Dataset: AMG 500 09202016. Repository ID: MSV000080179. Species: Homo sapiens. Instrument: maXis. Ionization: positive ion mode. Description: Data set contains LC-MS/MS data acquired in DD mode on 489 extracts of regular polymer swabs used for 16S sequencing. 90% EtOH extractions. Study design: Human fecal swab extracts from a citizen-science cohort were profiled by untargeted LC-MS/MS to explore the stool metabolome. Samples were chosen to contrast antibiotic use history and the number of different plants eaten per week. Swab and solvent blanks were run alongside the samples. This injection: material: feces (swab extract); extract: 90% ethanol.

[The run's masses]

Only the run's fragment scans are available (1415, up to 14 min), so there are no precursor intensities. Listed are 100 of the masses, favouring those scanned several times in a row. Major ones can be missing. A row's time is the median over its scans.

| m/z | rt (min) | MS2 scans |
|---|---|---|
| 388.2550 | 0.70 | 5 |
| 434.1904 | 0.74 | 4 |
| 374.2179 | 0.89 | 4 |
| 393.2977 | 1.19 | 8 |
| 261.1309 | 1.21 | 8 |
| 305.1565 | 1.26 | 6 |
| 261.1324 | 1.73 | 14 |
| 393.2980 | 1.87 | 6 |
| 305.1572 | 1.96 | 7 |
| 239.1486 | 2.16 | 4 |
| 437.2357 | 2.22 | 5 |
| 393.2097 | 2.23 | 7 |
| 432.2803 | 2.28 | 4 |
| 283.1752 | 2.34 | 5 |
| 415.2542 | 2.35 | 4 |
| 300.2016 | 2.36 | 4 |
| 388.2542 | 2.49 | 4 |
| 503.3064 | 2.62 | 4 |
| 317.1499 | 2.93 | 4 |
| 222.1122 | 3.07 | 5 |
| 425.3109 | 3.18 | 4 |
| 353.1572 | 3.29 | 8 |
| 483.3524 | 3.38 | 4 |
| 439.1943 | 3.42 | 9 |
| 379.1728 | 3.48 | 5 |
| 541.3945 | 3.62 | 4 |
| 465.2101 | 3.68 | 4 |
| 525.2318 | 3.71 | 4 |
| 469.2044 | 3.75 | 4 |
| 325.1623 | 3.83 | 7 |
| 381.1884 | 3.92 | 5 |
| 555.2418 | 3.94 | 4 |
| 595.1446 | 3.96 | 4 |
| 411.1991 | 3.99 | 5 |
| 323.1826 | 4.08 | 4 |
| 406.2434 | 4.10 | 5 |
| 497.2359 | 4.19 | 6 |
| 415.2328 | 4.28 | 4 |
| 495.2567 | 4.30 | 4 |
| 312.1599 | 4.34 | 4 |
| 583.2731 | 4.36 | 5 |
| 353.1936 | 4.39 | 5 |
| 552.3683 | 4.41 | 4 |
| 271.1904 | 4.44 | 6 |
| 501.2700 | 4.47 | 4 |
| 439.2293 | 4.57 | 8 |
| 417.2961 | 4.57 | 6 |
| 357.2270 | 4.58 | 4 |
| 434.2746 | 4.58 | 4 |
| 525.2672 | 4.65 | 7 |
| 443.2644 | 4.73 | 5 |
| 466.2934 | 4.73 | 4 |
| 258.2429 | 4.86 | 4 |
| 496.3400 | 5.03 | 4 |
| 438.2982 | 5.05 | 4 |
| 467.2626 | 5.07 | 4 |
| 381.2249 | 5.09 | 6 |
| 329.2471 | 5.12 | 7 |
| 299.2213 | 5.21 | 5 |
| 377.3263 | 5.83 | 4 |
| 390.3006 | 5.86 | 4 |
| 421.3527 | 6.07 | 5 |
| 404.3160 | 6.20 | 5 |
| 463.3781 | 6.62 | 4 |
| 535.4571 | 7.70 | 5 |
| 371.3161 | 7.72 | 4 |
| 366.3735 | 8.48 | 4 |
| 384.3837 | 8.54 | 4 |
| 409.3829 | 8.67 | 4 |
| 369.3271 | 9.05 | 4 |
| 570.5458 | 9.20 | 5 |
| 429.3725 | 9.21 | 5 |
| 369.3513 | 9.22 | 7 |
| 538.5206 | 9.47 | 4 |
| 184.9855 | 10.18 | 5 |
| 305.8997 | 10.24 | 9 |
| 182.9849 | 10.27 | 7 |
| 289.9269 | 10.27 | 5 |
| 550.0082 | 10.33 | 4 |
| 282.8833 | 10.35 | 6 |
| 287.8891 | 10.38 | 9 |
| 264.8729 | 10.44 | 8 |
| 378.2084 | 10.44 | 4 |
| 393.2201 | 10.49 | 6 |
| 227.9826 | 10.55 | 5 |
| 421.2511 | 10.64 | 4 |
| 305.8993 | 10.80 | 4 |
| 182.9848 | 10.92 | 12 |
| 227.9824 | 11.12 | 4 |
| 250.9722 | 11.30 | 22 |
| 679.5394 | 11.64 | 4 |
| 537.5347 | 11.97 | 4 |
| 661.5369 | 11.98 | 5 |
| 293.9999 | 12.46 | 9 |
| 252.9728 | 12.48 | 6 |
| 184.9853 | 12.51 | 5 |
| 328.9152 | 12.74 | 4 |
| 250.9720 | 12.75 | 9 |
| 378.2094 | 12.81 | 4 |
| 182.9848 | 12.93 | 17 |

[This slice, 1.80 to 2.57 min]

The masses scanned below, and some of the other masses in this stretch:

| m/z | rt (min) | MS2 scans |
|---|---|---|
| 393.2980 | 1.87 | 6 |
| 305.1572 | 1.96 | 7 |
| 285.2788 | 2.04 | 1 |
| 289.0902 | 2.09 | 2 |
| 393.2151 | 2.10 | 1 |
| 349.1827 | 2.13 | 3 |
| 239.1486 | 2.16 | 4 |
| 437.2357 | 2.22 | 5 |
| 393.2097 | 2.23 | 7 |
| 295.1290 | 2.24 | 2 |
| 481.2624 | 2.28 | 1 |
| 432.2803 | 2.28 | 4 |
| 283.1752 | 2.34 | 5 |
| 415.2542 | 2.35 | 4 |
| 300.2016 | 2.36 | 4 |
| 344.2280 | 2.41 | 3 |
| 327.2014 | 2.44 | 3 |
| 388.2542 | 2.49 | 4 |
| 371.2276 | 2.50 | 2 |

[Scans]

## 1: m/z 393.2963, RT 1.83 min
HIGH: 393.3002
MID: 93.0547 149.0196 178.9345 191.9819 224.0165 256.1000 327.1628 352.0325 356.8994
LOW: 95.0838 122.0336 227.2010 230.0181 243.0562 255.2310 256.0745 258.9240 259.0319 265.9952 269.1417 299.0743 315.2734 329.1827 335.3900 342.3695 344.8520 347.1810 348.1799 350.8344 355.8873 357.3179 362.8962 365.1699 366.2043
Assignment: Mass differences fit HCl to 357.3179. Low-mass fragments fit 122.0336 C5H4N3O+, 93.0547 C3H9O3+.

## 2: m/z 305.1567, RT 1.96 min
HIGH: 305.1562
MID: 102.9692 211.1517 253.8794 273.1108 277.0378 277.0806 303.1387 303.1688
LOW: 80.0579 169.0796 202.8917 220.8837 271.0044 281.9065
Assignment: Tentative composition C12H26NaO7+. This ion alone may not settle the call.

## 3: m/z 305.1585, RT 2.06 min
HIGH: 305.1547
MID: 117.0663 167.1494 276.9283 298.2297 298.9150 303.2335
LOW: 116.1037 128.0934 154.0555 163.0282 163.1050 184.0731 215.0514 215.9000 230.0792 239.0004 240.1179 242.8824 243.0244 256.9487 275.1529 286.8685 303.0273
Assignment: Tentative composition C12H26NaO7+. This ion alone may not settle the call.

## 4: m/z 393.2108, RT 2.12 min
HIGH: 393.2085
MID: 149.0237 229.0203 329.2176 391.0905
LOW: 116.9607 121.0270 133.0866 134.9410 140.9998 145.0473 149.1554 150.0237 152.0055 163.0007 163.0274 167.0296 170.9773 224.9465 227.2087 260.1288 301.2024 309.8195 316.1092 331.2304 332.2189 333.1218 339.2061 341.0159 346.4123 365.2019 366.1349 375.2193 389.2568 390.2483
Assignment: Tentative composition C16H34NaO9+. This ion alone may not settle the call.

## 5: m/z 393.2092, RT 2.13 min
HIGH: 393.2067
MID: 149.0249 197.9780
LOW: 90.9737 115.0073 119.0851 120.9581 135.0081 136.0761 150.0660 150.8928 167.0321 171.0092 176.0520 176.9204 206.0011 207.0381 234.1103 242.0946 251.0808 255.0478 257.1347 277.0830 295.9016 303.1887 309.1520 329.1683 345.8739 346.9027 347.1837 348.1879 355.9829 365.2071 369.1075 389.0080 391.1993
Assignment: Tentative composition C16H34NaO9+. This ion alone may not settle the call.

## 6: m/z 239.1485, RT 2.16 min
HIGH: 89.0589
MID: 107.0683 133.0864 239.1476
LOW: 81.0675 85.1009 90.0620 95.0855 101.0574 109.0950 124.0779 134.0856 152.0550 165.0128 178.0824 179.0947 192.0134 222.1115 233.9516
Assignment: Tentatively pentaethylene glycol, OCCOCCOCCOCCOCCO (C10H22O6, [M+H]+).
Annotated peaks: 89.0589 C4H9O2+ | 239.1476 C10H23O6+ precursor
Structure candidates for C10H22O6 [M+H]+, most likely first: pentaethylene glycol, OCCOCCOCCOCCOCCO, p=0.52 | none of these, p=0.48

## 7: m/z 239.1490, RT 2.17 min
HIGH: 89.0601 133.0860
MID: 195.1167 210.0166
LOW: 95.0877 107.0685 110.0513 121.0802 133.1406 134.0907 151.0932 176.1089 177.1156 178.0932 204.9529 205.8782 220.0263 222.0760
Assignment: [M+H]+ of C10H22O6, probably pentaethylene glycol, OCCOCCOCCOCCOCCO. Likely class: Organooxygen compounds. This scan alone may not settle the call.
Annotated peaks: 89.0601 C4H9O2+ from *CCOCCO | 133.0860 C6H13O3+ from *CCOCCOCCO
Structure candidates for C10H22O6 [M+H]+, most likely first: pentaethylene glycol, OCCOCCOCCOCCOCCO, p=0.83 | none of these, p=0.17

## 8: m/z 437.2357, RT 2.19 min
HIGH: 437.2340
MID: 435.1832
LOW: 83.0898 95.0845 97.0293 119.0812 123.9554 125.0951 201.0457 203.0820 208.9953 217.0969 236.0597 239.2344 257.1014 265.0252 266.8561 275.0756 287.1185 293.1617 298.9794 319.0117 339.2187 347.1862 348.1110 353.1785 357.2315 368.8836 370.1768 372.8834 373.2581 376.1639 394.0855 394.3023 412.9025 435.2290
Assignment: Tentative composition C18H38NaO10+. This ion alone may not settle the call.

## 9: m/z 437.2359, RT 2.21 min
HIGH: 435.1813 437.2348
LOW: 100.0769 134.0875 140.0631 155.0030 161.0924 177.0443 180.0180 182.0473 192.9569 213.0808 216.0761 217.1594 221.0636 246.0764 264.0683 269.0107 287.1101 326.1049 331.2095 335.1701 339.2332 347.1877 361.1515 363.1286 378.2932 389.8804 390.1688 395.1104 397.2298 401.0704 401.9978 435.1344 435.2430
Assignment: The ion is C18H38NaO10+. This ion alone may not settle the call.

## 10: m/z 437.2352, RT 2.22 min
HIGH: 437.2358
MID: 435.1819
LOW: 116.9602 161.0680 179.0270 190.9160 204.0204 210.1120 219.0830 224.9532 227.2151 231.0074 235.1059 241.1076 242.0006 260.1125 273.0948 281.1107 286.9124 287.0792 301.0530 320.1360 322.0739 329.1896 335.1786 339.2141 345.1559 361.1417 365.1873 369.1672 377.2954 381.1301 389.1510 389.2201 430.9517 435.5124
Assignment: The ion is C18H38NaO10+. This ion alone may not settle the call.

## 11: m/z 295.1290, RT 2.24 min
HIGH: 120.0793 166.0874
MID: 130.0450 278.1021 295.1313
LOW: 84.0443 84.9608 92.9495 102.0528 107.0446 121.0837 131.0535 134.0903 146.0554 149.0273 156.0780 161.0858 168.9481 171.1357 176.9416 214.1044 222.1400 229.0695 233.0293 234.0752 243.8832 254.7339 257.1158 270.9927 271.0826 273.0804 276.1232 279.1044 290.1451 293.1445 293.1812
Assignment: The ion is C14H19N2O5+.

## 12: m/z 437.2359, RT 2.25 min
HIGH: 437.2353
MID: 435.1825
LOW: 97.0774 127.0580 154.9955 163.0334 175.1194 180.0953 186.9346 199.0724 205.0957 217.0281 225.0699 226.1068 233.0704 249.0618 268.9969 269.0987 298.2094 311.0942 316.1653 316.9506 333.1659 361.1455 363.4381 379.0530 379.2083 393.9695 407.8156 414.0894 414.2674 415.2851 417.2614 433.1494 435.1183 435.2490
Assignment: The ion is C18H38NaO10+. This ion alone may not settle the call.

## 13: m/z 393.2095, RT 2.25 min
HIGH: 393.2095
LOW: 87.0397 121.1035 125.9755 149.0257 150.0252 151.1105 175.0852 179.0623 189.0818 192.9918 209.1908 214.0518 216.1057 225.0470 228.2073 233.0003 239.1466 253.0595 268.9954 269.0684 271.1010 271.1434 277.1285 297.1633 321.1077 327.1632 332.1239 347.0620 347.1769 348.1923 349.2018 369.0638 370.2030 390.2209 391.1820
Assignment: The ion is C16H34NaO9+. This ion alone may not settle the call.

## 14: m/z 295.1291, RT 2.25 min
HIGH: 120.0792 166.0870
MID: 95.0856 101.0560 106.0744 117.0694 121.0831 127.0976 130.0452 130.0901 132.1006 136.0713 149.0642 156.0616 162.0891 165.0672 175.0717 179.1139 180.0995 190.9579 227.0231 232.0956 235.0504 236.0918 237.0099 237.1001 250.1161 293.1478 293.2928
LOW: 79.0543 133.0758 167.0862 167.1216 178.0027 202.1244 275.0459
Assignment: The ion is C14H19N2O5+.

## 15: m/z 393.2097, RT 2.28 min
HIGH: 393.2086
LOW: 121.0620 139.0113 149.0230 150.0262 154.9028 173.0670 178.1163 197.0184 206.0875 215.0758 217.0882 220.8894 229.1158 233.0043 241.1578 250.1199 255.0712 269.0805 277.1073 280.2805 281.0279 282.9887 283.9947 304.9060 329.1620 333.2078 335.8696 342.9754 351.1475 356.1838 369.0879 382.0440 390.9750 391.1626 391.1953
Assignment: Tentative composition C16H34NaO9+. This ion alone may not settle the call.

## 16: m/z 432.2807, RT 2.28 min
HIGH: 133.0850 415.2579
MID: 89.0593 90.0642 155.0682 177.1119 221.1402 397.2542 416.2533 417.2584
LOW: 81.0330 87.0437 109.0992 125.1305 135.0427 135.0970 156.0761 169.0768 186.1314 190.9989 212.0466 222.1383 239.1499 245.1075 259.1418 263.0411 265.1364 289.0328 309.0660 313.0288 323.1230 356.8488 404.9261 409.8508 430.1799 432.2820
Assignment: Tentative composition C18H42NO10+.
Annotated peaks: 81.0330 C5H5O+ | 87.0437 C4H7O2+ | 89.0593 C4H9O2+ | 133.0850 C6H13O3+ | 135.0427 C8H7O2+ | 177.1119 C8H17O4+ | 221.1402 C13H19NO2+• | 432.2820 C18H42NO10+ precursor

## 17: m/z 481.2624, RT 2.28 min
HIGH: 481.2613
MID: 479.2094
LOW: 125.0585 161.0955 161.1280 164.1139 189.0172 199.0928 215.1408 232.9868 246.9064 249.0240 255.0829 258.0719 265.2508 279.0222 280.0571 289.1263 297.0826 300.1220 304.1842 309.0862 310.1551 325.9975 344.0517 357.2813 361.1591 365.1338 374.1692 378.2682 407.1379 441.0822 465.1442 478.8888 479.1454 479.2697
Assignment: The ion is C20H42NaO11+. This ion alone may not settle the call.

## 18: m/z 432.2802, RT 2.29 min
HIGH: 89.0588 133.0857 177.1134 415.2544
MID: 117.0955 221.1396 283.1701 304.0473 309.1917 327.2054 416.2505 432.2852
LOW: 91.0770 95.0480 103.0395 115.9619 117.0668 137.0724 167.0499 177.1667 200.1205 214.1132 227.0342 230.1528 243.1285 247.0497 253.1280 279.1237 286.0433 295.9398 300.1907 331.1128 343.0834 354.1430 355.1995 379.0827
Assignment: Tentative composition C18H42NO10+. This scan alone may not settle the call.
Annotated peaks: 89.0588 C4H9O2+ | 95.0480 C6H7O+ | 133.0857 C6H13O3+ | 177.1134 C11H15NO+• | 221.1396 C13H19NO2+• | 230.1528 C15H20NO+

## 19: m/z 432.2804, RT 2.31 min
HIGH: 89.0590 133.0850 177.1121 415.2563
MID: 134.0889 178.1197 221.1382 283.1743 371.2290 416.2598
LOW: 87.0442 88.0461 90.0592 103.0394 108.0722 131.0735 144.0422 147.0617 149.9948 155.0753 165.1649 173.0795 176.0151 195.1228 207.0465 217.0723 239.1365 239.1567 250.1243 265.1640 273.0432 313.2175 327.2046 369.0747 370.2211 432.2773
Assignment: Tentative composition C18H42NO10+. This scan alone may not settle the call.
Annotated peaks: 87.0442 C4H7O2+ | 89.0590 C4H9O2+ | 103.0394 C4H7O3+ | 133.0850 C6H13O3+ | 177.1121 C8H17O4+ | 221.1382 C10H21O5+ | 283.1743 C12H27O7+ | 432.2773 C18H42NO10+ precursor

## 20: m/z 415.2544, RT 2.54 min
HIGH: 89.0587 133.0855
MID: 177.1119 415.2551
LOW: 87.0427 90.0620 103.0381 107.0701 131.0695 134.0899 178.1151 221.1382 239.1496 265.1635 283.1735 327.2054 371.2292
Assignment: [M+H]+, C18H38O10, OCCOCCOCCOCCOCCOCCOCCOCCOCCO, Nonaethylene glycol [level 2] Isomers are not excluded. (Organic oxygen compounds > Organooxygen compounds).
Annotated peaks: 87.0427 C4H7O2+ | 89.0587 C4H9O2+ from *CCOCCO | 107.0701 C4H11O3+ from *OCCOCCO | 131.0695 C6H11O3+ | 133.0855 C6H13O3+ from *CCOCCOCCO | 177.1119 C8H17O4+ from *CCOCCOCCOCCO | 221.1382 C10H21O5+ from *CCOCCOCCOCCOCCO | 265.1635 C12H25O6+ from *CCOCCOCCOCCOCCOCCO | 283.1735 C12H27O7+ from *OCCOCCOCCOCCOCCOCCO | 415.2551 C18H39O10+ precursor

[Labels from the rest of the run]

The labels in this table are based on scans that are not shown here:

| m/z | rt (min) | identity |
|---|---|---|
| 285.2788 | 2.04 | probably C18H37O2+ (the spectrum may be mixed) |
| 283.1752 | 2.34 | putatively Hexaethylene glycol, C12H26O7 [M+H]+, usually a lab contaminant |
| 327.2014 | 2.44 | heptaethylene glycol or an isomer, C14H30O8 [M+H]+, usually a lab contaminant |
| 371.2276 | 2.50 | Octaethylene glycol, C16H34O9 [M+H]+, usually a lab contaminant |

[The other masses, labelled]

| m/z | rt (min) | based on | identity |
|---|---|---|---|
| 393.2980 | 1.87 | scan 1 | unlabelled |
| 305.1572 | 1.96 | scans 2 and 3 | tentatively C12H26NaO7+, in a PEG-type series, so probably a contaminant |
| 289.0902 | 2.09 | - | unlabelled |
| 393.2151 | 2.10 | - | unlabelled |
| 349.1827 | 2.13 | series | likely a PEG-type polymer or detergent, in a series with steps of C2H4O |
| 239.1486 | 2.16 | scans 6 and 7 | likely pentaethylene glycol, C10H22O6 [M+H]+, usually a lab contaminant |
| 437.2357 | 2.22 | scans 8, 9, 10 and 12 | tentatively C18H38NaO10+, in a PEG-type series, so probably a contaminant |
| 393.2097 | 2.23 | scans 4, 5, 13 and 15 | tentatively C16H34NaO9+, in a PEG-type series, so probably a contaminant |
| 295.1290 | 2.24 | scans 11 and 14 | probably C14H19N2O5+ |
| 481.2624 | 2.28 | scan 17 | probably C20H42NaO11+, in a PEG-type series, so probably a contaminant |
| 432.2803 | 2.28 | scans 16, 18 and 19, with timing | probably [M+NH4]+ of the molecule that gives 415.2542 (putatively Nonaethylene glycol), usually a lab contaminant |
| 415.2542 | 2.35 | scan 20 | putatively Nonaethylene glycol, C18H38O10 [M+H]+, usually a lab contaminant |
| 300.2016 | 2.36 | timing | probably [M+NH4]+ of the molecule that gives 283.1752 (putatively Hexaethylene glycol), usually a lab contaminant |
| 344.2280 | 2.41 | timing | probably [M+NH4]+ of the molecule that gives 327.2014 (heptaethylene glycol or an isomer), usually a lab contaminant |
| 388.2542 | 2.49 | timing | probably [M+NH4]+ of the molecule that gives 371.2276 (Octaethylene glycol), usually a lab contaminant |

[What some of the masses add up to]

- At 2.34 min, 2 masses probably come from one molecule, putatively Hexaethylene glycol (C12H26O7), usually a lab contaminant: 283.1752 [M+H]+ and 300.2016 [M+NH4]+.
- At 2.35 min, 2 masses probably come from one molecule, putatively Nonaethylene glycol (C18H38O10), usually a lab contaminant: 415.2542 [M+H]+ and 432.2803 [M+NH4]+.
- At 2.44 min, 2 masses probably come from one molecule, heptaethylene glycol or an isomer (C14H30O8), usually a lab contaminant: 327.2014 [M+H]+ and 344.2280 [M+NH4]+.
- At 2.50 min, 2 masses probably come from one molecule, Octaethylene glycol (C16H34O9), usually a lab contaminant: 371.2276 [M+H]+ and 388.2542 [M+NH4]+.